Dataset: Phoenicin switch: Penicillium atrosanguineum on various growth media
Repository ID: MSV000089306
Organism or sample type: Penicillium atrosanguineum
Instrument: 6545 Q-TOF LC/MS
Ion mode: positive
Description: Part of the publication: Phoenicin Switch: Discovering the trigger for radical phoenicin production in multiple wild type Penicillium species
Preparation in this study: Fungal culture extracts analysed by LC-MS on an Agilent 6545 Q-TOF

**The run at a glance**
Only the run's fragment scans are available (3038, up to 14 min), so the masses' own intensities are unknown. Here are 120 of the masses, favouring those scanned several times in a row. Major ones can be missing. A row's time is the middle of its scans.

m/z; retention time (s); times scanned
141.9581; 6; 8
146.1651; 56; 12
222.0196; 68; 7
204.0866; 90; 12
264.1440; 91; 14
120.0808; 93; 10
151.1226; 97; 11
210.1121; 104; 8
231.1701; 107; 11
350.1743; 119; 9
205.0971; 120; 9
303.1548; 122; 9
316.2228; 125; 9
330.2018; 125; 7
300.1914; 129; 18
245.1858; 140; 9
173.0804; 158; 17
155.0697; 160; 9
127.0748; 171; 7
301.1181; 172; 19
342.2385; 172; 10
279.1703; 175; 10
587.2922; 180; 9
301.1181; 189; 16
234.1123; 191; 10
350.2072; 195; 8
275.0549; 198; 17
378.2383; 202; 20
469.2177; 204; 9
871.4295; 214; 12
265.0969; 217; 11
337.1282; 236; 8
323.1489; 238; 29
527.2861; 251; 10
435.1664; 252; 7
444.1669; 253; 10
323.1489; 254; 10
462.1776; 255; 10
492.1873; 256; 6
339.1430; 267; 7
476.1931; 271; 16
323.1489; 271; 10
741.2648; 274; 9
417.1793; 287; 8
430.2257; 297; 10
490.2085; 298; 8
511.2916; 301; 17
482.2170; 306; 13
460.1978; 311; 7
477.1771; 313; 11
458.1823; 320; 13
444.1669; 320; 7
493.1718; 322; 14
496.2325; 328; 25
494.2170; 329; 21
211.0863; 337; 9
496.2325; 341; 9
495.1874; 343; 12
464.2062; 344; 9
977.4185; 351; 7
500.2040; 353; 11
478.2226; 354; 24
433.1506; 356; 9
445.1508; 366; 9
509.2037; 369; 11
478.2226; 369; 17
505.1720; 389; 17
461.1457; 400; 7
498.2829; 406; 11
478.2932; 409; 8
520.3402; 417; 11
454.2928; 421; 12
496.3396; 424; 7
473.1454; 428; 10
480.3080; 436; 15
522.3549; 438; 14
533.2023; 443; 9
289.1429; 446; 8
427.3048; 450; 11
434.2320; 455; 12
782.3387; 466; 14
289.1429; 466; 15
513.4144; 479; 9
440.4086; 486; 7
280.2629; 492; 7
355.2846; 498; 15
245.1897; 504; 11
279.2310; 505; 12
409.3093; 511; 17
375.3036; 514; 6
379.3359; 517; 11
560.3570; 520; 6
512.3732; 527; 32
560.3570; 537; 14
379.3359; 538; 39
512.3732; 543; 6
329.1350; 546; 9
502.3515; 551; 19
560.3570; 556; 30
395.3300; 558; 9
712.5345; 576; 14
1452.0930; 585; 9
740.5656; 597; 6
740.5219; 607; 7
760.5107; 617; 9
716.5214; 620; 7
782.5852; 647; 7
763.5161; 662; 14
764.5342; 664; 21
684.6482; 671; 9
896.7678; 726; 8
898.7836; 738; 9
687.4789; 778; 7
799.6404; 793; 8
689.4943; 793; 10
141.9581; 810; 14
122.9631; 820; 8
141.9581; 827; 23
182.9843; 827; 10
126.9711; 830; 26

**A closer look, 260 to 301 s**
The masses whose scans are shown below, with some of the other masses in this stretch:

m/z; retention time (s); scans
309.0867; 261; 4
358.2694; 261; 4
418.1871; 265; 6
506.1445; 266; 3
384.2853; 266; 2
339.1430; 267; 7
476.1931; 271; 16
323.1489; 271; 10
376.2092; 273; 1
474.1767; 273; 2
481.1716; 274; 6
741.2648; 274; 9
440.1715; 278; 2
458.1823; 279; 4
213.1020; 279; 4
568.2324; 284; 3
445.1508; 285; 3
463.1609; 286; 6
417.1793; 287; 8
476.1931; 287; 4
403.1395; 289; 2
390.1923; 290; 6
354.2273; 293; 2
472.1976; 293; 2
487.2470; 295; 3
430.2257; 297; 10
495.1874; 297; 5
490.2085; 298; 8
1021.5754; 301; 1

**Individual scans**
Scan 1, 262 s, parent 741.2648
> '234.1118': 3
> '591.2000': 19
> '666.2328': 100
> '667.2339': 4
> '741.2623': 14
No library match. Tentative formulas, best first: C40H41N2O12+, score 0.20. Precursor loses C2H5NO2 to 666.2328.

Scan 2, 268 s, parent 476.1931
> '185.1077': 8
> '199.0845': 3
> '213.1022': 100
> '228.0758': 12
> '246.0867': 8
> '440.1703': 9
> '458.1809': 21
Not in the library, but it fragments like Scequinadoline I (CC(C)C1(O)NC(=O)C(CC2(O)c3ccccc3N3C(=O)C(C)(C)NC32)n2c1nc1ccccc1c2=O) offset by -28.0313 = -C2H4. Ion C25H26N5O5+, neutral C25H25N5O5. The scaffold is a hypothesis.
Peak formulas, by exact mass: 458.1809 = C25H24N5O4+ | 440.1703 = C25H22N5O3+ | 246.0867 = C12H12N3O3+ | 228.0758 = C12H10N3O2+ | 213.1022 = C13H13N2O+ | 185.1077 = C12H13N2+

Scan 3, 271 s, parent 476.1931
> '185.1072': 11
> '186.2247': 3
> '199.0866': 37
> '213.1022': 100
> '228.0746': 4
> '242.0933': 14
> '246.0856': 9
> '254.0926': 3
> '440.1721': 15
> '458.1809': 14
Likely formula C25H25N5O5 ([M+H]+, ion C25H26N5O5+). Estimated probability 0.86. Likely class: Diazanaphthalenes.
Peak formulas, by exact mass: 458.1809 = C25H24N5O4+ | 440.1721 = C25H22N5O3+ | 242.0933 = C15H14O3+• | 213.1022 = C13H13N2O+ | 199.0866 = C12H11N2O+ | 185.1072 = C12H13N2+

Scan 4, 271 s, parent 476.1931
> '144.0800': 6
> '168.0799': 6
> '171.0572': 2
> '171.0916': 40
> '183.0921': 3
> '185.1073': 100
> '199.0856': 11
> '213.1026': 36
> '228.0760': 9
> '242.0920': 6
Level 3: related to the [M+H]+ ion of Scequinadoline I, CC(C)C1(O)NC(=O)C(CC2(O)c3ccccc3N3C(=O)C(C)(C)NC32)n2c1nc1ccccc1c2=O, with -C2H4 (-28.0313 Da). That gives C25H25N5O5 ([M+H]+). The scaffold is a hypothesis.
Peak formulas, by exact mass: 228.0760 = C12H10N3O2+ | 213.1026 = C13H13N2O+ | 199.0856 = C12H11N2O+ | 185.1073 = C12H13N2+ | 183.0921 = C12H11N2+ | 168.0799 = C12H10N+ | 144.0800 = C10H10N+

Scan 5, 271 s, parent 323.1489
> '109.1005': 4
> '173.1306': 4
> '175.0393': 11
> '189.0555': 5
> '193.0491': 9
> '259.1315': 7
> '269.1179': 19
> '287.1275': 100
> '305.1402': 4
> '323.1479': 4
Likely formula C17H22O6 ([M+H]+, ion C17H23O6+). Estimated probability 0.91.
Peak formulas, by exact mass: 323.1479 = precursor | 287.1275 = C17H19O4+ | 269.1179 = C17H17O3+ | 193.0491 = C10H9O4+ | 189.0555 = C11H9O3+ | 175.0393 = C10H7O3+ | 109.1005 = C8H13+

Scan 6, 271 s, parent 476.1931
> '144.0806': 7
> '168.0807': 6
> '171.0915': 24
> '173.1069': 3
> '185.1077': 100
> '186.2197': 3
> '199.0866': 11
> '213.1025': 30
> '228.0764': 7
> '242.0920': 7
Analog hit: Scequinadoline I | CC(C)C1(O)NC(=O)C(CC2(O)c3ccccc3N3C(=O)C(C)(C)NC32)n2c1nc1ccccc1c2=O | [M+H]+ | delta -28.0313 | -C2H4. That gives C25H25N5O5 ([M+H]+). The link is tentative.
Peak formulas, by exact mass: 228.0764 = C12H10N3O2+ | 213.1025 = C13H13N2O+ | 199.0866 = C12H11N2O+ | 185.1077 = C12H13N2+ | 168.0807 = C12H10N+ | 144.0806 = C10H10N+

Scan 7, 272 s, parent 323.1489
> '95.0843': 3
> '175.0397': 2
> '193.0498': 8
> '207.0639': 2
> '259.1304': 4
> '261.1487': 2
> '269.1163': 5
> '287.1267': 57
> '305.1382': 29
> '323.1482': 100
Likely formula C17H22O6 ([M+H]+, ion C17H23O6+). Estimated probability 0.87.
Peak formulas, by exact mass: 323.1482 = precursor | 305.1382 = C17H21O5+ | 287.1267 = C17H19O4+ | 269.1163 = C17H17O3+ | 193.0498 = C10H9O4+

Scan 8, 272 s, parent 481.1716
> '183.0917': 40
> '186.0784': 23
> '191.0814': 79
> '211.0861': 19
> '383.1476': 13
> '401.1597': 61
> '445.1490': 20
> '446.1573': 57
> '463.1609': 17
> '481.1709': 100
Likely formula C24H24N4O7 ([M+H]+, ion C24H25N4O7+). Estimated probability 0.92.
Ranked candidates for C24H24N4O7 [M+H]+: CC(O)c1nc2ccccc2c(=O)n1C(CC1(O)c2ccccc2N2C(=O)C(C)N(O)C21)C(=O)O (in silico) 0.10 | not listed 0.90
Peak formulas, by exact mass: 481.1709 = precursor | 463.1609 = C24H23N4O6+ | 446.1573 = C24H22N4O5+• | 445.1490 = C24H21N4O5+ | 211.0861 = C13H11N2O+ | 191.0814 = C10H11N2O2+ | 186.0784 = C11H10N2O+• | 183.0917 = C12H11N2+

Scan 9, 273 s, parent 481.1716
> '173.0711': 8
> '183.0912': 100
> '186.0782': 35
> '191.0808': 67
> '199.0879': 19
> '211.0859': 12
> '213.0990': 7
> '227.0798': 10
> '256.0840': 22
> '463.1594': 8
Likely formula C24H24N4O7 ([M+H]+, ion C24H25N4O7+). Estimated probability 0.92. Likely class: Carboxylic acids and derivatives.
Peak formulas, by exact mass: 463.1594 = C24H23N4O6+ | 256.0840 = C14H12N2O3+• | 211.0859 = C13H11N2O+ | 191.0808 = C10H11N2O2+ | 186.0782 = C11H10N2O+• | 183.0912 = C12H11N2+ | 173.0711 = C10H9N2O+

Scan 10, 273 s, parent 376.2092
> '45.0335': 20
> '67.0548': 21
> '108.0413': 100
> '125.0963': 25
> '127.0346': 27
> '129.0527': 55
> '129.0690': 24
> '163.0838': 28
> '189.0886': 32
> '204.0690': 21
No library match. No confident formula. Small ions: 125.0963 C8H13O+, 45.0335 C2H5O+.

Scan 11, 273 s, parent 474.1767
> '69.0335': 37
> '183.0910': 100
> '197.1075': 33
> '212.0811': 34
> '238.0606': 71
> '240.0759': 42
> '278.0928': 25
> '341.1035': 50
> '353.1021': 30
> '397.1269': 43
Likely formula C25H23N5O5 ([M+H]+, ion C25H24N5O5+). Estimated probability 0.74.
Ranked candidates for C25H23N5O5 [M+H]+: Fumiquinazoline L, CC1(O)NC(=O)C(CC2(O)c3ccccc3N3C(=O)C4(CC4)NC32)n2c1nc1ccccc1c2=O 0.39 | CN1C(CO)C(=O)N2c3ccccc3C3(CC4C(=O)NC(C)(O3)c3nc5ccccc5c(=O)n34)C21 (in silico) 0.03 | not listed 0.58
Peak formulas, by exact mass: 353.1021 = C21H13N4O2+ | 341.1035 = C20H13N4O2+ | 278.0928 = C16H12N3O2+ | 240.0759 = C13H10N3O2+ | 238.0606 = C13H8N3O2+ | 212.0811 = C12H10N3O+ | 197.1075 = C13H13N2+ | 183.0910 = C12H11N2+ | 69.0335 = C4H5O+

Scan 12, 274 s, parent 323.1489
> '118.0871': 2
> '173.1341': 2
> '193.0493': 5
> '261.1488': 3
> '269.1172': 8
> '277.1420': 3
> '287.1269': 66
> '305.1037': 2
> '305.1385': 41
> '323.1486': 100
Likely formula C17H22O6 ([M+H]+, ion C17H23O6+). Estimated probability 0.87.
Peak formulas, by exact mass: 323.1486 = precursor | 305.1385 = C17H21O5+ | 287.1269 = C17H19O4+ | 269.1172 = C17H17O3+ | 261.1488 = C16H21O3+ | 193.0493 = C10H9O4+

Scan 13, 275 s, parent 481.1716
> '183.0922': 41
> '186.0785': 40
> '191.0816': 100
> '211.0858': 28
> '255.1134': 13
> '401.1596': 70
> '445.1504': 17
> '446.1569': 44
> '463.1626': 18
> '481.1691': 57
Likely formula C24H24N4O7 ([M+H]+, ion C24H25N4O7+). Estimated probability 0.91.
Ranked candidates for C24H24N4O7 [M+H]+: CC(O)c1nc2ccccc2c(=O)n1C(CC1(O)c2ccccc2N2C(=O)C(C)N(O)C21)C(=O)O (in silico) 0.10 | not listed 0.90
Peak formulas, by exact mass: 481.1691 = precursor | 446.1569 = C24H22N4O5+• | 445.1504 = C24H21N4O5+ | 255.1134 = C15H15N2O2+ | 211.0858 = C13H11N2O+ | 191.0816 = C10H11N2O2+ | 186.0785 = C11H10N2O+• | 183.0922 = C12H11N2+

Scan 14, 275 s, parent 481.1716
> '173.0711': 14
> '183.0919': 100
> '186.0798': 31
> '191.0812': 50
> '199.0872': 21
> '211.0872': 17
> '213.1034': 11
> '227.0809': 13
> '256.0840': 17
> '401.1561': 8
Likely formula C24H24N4O7 ([M+H]+, ion C24H25N4O7+). Estimated probability 0.90. Likely class: Carboxylic acids and derivatives.
Peak formulas, by exact mass: 256.0840 = C14H12N2O3+• | 227.0809 = C13H11N2O2+ | 211.0872 = C13H11N2O+ | 199.0872 = C12H11N2O+ | 191.0812 = C10H11N2O2+ | 183.0919 = C12H11N2+ | 173.0711 = C10H9N2O+

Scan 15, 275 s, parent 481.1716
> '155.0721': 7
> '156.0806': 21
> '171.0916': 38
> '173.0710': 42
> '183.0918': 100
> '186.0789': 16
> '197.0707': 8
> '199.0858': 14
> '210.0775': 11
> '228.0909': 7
Likely calcium adduct ion: CaC14H36N3O10Cl+. Estimated probability 0.55.

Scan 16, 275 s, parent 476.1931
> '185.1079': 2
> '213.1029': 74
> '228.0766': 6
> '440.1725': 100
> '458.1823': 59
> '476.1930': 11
Likely formula C25H25N5O5 ([M+H]+, ion C25H26N5O5+). Estimated probability 0.96. Likely class: Diazanaphthalenes.
Ranked candidates for C25H25N5O5 [M+H]+: CC1(C)NC2N(C1=O)c1ccccc1C2(O)CC1C(=O)NC(C)(O)c2nc3ccccc3c(=O)n21 (in silico) 0.19 | not listed 0.81
Peak formulas, by exact mass: 476.1930 = precursor | 458.1823 = C25H24N5O4+ | 440.1725 = C25H22N5O3+ | 228.0766 = C12H10N3O2+ | 213.1029 = C13H13N2O+

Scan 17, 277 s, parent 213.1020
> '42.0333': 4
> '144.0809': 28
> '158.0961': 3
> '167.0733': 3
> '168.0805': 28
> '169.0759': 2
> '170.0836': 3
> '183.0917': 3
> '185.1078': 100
The ion is C13H13N2O+. May be an in-source fragment. Estimated probability 0.99.
Peak formulas, by exact mass: 185.1078 = C12H13N2+ | 168.0805 = C12H10N+ | 144.0809 = C10H10N+

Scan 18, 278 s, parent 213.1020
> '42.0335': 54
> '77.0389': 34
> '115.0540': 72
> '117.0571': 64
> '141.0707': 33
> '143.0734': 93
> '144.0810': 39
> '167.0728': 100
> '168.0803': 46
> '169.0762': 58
The ion is C13H13N2O+. May be an in-source fragment. Estimated probability 0.97.
Peak formulas, by exact mass: 169.0762 = C11H9N2+ | 168.0803 = C12H10N+ | 167.0728 = C12H9N+• | 144.0810 = C10H10N+ | 143.0734 = C10H9N+• | 141.0707 = C11H9+ | 117.0571 = C8H7N+• | 115.0540 = C9H7+ | 77.0389 = C6H5+ | 42.0335 = C2H4N+

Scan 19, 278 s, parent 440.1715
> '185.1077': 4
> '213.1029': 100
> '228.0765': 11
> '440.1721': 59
The ion is C25H22N5O3+. Estimated probability 0.98.
Peak formulas, by exact mass: 440.1721 = precursor | 228.0765 = C12H10N3O2+ | 213.1029 = C13H13N2O+ | 185.1077 = C12H13N2+

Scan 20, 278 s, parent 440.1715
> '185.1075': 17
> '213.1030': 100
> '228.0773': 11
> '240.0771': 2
The ion is C25H22N5O3+. Estimated probability 0.98.
Peak formulas, by exact mass: 228.0773 = C12H10N3O2+ | 213.1030 = C13H13N2O+ | 185.1075 = C12H13N2+

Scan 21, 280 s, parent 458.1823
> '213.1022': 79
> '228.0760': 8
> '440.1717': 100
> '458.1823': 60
The ion is C25H24N5O4+. Estimated probability 1.00. Likely class: Diazanaphthalenes.
Peak formulas, by exact mass: 458.1823 = precursor | 440.1717 = C25H22N5O3+ | 228.0760 = C12H10N3O2+ | 213.1022 = C13H13N2O+

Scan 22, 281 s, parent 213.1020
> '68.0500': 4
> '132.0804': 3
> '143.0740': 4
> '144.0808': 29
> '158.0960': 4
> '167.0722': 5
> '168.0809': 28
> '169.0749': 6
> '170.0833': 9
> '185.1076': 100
The ion is C13H13N2O+. Estimated probability 0.99.
Peak formulas, by exact mass: 185.1076 = C12H13N2+ | 169.0749 = C11H9N2+ | 168.0809 = C12H10N+ | 144.0808 = C10H10N+

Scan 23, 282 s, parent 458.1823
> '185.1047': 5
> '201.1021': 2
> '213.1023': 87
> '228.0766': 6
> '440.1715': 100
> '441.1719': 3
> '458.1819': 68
The ion is C25H24N5O4+. Estimated probability 1.00. Likely class: Diazanaphthalenes.
Peak formulas, by exact mass: 458.1819 = precursor | 440.1715 = C25H22N5O3+ | 228.0766 = C12H10N3O2+ | 213.1023 = C13H13N2O+

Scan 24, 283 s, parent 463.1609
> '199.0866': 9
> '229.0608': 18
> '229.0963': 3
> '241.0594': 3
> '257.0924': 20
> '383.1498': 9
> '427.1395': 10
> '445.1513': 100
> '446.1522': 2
Likely formula C24H22N4O6 ([M+H]+, ion C24H23N4O6+). Estimated probability 0.72.
Peak formulas, by exact mass: 445.1513 = C24H21N4O5+ | 427.1395 = C24H19N4O4+ | 257.0924 = C14H13N2O3+ | 229.0608 = C12H9N2O3+ | 199.0866 = C12H11N2O+

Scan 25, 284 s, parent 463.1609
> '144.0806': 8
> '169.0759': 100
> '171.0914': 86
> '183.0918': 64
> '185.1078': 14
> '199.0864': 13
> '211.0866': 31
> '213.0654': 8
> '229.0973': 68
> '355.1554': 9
Likely formula C24H22N4O6 ([M+H]+, ion C24H23N4O6+). Estimated probability 0.97.
Peak formulas, by exact mass: 355.1554 = C22H19N4O+ | 229.0973 = C13H13N2O2+ | 213.0654 = C12H9N2O2+ | 211.0866 = C13H11N2O+ | 199.0864 = C12H11N2O+ | 185.1078 = C12H13N2+ | 183.0918 = C12H11N2+ | 171.0914 = C11H11N2+ | 169.0759 = C11H9N2+ | 144.0806 = C10H10N+

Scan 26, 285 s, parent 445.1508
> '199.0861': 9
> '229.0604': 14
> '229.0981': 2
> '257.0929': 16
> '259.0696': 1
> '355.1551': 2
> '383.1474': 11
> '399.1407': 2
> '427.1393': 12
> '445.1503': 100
The ion is C24H21N4O5+. Estimated probability 0.98.
Peak formulas, by exact mass: 445.1503 = precursor | 427.1393 = C24H19N4O4+ | 355.1551 = C22H19N4O+ | 229.0604 = C12H9N2O3+ | 199.0861 = C12H11N2O+

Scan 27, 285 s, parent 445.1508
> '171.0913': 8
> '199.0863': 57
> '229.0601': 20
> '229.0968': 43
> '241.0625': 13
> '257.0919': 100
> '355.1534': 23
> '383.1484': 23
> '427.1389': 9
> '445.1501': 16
The ion is C24H21N4O5+. Estimated probability 0.98.
Peak formulas, by exact mass: 445.1501 = precursor | 427.1389 = C24H19N4O4+ | 257.0919 = C14H13N2O3+ | 229.0968 = C13H13N2O2+ | 229.0601 = C12H9N2O3+ | 199.0863 = C12H11N2O+ | 171.0913 = C11H11N2+

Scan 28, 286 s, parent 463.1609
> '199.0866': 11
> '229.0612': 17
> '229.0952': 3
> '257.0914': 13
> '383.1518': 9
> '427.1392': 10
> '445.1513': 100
Likely formula C24H22N4O6 ([M+H]+, ion C24H23N4O6+). Estimated probability 0.72.
Peak formulas, by exact mass: 445.1513 = C24H21N4O5+ | 427.1392 = C24H19N4O4+ | 257.0914 = C14H13N2O3+ | 229.0612 = C12H9N2O3+ | 199.0866 = C12H11N2O+

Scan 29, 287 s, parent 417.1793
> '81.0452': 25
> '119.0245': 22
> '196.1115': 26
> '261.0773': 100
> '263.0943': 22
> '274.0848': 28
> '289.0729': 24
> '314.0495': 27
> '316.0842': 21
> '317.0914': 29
Reads as metal adduct ion. Estimated probability 0.67.

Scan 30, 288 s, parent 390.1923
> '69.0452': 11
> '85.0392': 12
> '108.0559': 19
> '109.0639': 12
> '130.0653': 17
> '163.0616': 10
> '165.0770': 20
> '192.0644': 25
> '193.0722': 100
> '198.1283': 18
[M+H]+ of Roquefortine C (C22H23N5O2); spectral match. C=CC(C)(C)C12CC3C(=O)NC(=Cc4cnc[nH]4)C(=O)N3C1Nc1ccccc12 The isomer C=CC(C)(C)C12Cc3c(O)nc(Cc4c[nH]cn4)c(=O)n3C1Nc1ccccc12 fits about as well.
Peak formulas, by exact mass: 198.1283 = C14H16N+ | 193.0722 = C8H9N4O2+ | 192.0644 = C8H8N4O2+• | 165.0770 = C7H9N4O+ | 163.0616 = C7H7N4O+ | 130.0653 = C9H8N+ | 109.0639 = C7H9O+ | 108.0559 = C5H6N3+ | 85.0392 = C3H5N2O+ | 69.0452 = C3H5N2+

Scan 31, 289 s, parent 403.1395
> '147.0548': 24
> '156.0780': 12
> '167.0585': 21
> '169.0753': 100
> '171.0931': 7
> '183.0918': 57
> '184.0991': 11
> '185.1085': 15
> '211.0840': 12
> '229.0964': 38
Likely formula C22H18N4O4 ([M+H]+, ion C22H19N4O4+). Estimated probability 0.92.
Ranked candidates: Tryptoquivaline F, CC1NC2N(C1=O)c1ccccc1C21CC(n2cnc3ccccc3c2=O)C(=O)O1 as [M+H]+ 0.24 | chaetominine, CC1C(=O)N2c3ccccc3C3(O)CC(n4cnc5ccccc5c4=O)C(=O)N1C23 as [M+H]+ 0.15 | Fumigatoside F, CC1NC2N(C1=O)c1ccccc1C2(O)CC(C(=O)O)n1cnc2ccccc2c1=O as [M+H-H2O]+ 0.03 | not listed 0.58
Peak formulas, by exact mass: 229.0964 = C13H13N2O2+ | 211.0840 = C10H13NO4+• | 184.0991 = C12H12N2+• | 183.0918 = C12H11N2+ | 169.0753 = C11H9N2+ | 167.0585 = C8H9NO3+• | 147.0548 = C8H7N2O+

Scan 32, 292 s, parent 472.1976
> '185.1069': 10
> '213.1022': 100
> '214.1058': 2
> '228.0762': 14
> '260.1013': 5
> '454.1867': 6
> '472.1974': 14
Likely formula C26H25N5O4 ([M+H]+, ion C26H26N5O4+). Estimated probability 0.81. Likely class: Diazanaphthalenes.
Ranked candidates for C26H25N5O4 [M+H]+: COC1(C)N=C(O)C(Cc2c3n(c4ccccc24)C(=O)C(C)(C)N3)n2c1nc1ccccc1c2=O (in silico) 0.12 | not listed 0.88
Peak formulas, by exact mass: 472.1974 = precursor | 454.1867 = C26H24N5O3+ | 228.0762 = C12H10N3O2+ | 213.1022 = C13H13N2O+ | 185.1069 = C12H13N2+

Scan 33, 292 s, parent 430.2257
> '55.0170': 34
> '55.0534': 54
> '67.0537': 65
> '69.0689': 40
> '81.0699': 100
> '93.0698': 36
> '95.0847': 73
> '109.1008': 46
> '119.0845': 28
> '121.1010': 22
Likely formula C21H35NO6S ([M+H]+, ion C21H36NO6S+). Estimated probability 0.85.
Peak formulas, by exact mass: 121.1010 = C9H13+ | 119.0845 = C9H11+ | 109.1008 = C8H13+ | 95.0847 = C7H11+ | 93.0698 = C7H9+ | 81.0699 = C6H9+ | 69.0689 = C5H9+ | 67.0537 = C5H7+ | 55.0534 = C4H7+ | 55.0170 = C3H3O+

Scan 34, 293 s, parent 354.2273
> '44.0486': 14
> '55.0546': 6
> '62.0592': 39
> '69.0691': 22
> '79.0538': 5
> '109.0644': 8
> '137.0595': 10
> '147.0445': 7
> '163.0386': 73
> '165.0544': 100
Likely formula C19H31NO5 ([M+H]+, ion C19H32NO5+). Estimated probability 0.82.
Peak formulas, by exact mass: 165.0544 = C9H9O3+ | 163.0386 = C9H7O3+ | 147.0445 = C9H7O2+ | 137.0595 = C8H9O2+ | 109.0644 = C7H9O+ | 79.0538 = C6H7+ | 69.0691 = C5H9+ | 62.0592 = C2H8NO+ | 55.0546 = C4H7+ | 44.0486 = C2H6N+

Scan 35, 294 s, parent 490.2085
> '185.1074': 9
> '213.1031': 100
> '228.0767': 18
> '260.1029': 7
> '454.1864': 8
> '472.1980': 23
Likely formula C26H27N5O5 ([M+H]+, ion C26H28N5O5+). Estimated probability 0.96. Likely class: Diazanaphthalenes.
Peak formulas, by exact mass: 472.1980 = C26H26N5O4+ | 454.1864 = C26H24N5O3+ | 260.1029 = C13H14N3O3+ | 228.0767 = C12H10N3O2+ | 213.1031 = C13H13N2O+ | 185.1074 = C12H13N2+

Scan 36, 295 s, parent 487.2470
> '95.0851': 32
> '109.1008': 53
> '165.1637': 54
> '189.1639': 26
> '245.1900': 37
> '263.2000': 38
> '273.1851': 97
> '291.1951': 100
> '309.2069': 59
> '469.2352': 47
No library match. No confident formula. Small ions: 165.1637 C12H21+, 109.1008 C8H13+, 95.0851 C7H11+.

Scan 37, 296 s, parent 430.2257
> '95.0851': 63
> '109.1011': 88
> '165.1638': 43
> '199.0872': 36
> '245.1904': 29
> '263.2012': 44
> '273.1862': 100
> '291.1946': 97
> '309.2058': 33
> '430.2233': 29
Likely formula C21H35NO6S ([M+H]+, ion C21H36NO6S+). Estimated probability 0.81.
Peak formulas, by exact mass: 430.2233 = precursor | 309.2058 = C18H29O4+ | 291.1946 = C18H27O3+ | 263.2012 = C17H27O2+ | 245.1904 = C17H25O+ | 165.1638 = C12H21+ | 109.1011 = C8H13+ | 95.0851 = C7H11+

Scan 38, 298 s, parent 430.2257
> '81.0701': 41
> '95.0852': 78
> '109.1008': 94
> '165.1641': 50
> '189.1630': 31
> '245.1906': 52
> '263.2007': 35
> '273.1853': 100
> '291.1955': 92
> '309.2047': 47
Likely formula C21H35NO6S ([M+H]+, ion C21H36NO6S+). Estimated probability 0.82.
Peak formulas, by exact mass: 291.1955 = C18H27O3+ | 273.1853 = C18H25O2+ | 263.2007 = C17H27O2+ | 245.1906 = C17H25O+ | 189.1630 = C14H21+ | 165.1641 = C12H21+ | 109.1008 = C8H13+ | 95.0852 = C7H11+ | 81.0701 = C6H9+

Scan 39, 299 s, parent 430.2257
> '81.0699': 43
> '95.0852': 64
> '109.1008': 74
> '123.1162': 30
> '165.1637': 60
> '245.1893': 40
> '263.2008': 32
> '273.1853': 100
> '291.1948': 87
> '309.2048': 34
Likely formula C21H35NO6S ([M+H]+, ion C21H36NO6S+). Estimated probability 0.82.
Peak formulas, by exact mass: 309.2048 = C18H29O4+ | 291.1948 = C18H27O3+ | 273.1853 = C18H25O2+ | 263.2008 = C17H27O2+ | 245.1893 = C17H25O+ | 165.1637 = C12H21+ | 123.1162 = C9H15+ | 109.1008 = C8H13+ | 95.0852 = C7H11+ | 81.0699 = C6H9+

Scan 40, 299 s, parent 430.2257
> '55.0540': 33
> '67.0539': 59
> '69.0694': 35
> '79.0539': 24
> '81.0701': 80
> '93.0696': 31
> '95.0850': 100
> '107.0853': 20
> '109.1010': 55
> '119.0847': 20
Best ion formula, uncertain: C21H36NO6S+. Estimated probability 0.88.
Peak formulas, by exact mass: 119.0847 = C9H11+ | 109.1010 = C8H13+ | 107.0853 = C8H11+ | 95.0850 = C7H11+ | 93.0696 = C7H9+ | 81.0701 = C6H9+ | 79.0539 = C6H7+ | 69.0694 = C5H9+ | 67.0539 = C5H7+ | 55.0540 = C4H7+

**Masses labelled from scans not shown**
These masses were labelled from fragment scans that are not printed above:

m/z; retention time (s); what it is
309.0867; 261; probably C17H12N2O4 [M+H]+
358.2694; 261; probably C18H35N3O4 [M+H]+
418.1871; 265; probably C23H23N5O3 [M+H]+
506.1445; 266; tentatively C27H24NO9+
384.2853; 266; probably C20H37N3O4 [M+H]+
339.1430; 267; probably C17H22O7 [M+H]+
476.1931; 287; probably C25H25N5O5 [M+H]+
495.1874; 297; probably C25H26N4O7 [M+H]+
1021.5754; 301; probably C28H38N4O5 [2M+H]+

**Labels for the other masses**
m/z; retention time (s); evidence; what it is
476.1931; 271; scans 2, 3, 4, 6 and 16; probably C25H25N5O5 [M+H]+
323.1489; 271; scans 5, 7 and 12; probably C17H22O6 [M+H]+
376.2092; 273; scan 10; no label
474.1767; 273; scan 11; probably C25H23N5O5 [M+H]+
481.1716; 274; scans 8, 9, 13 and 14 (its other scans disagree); probably C24H24N4O7 [M+H]+
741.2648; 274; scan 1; no label
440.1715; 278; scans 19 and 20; C25H22N5O3+
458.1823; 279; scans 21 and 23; C25H24N5O4+
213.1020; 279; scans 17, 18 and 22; C13H13N2O+
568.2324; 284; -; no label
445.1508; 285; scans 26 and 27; C24H21N4O5+
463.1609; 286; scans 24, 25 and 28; probably C24H22N4O6 [M+H]+
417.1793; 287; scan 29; probably a metal adduct ion
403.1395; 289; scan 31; probably C22H18N4O4 [M+H]+
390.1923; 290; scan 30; putatively Roquefortine C or an isomer, C22H23N5O2 [M+H]+
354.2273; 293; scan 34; probably C19H31NO5 [M+H]+
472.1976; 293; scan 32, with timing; probably [M+H-H2O]+ of the molecule that gives 490.2085 (C26H27N5O5)
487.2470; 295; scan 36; no label
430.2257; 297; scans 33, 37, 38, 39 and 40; probably C21H35NO6S [M+H]+
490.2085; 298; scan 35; probably C26H27N5O5 [M+H]+

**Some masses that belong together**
- At 298 s, 2 masses probably come from one molecule, C26H27N5O5: 490.2085 [M+H]+ and 472.1976 [M+H-H2O]+.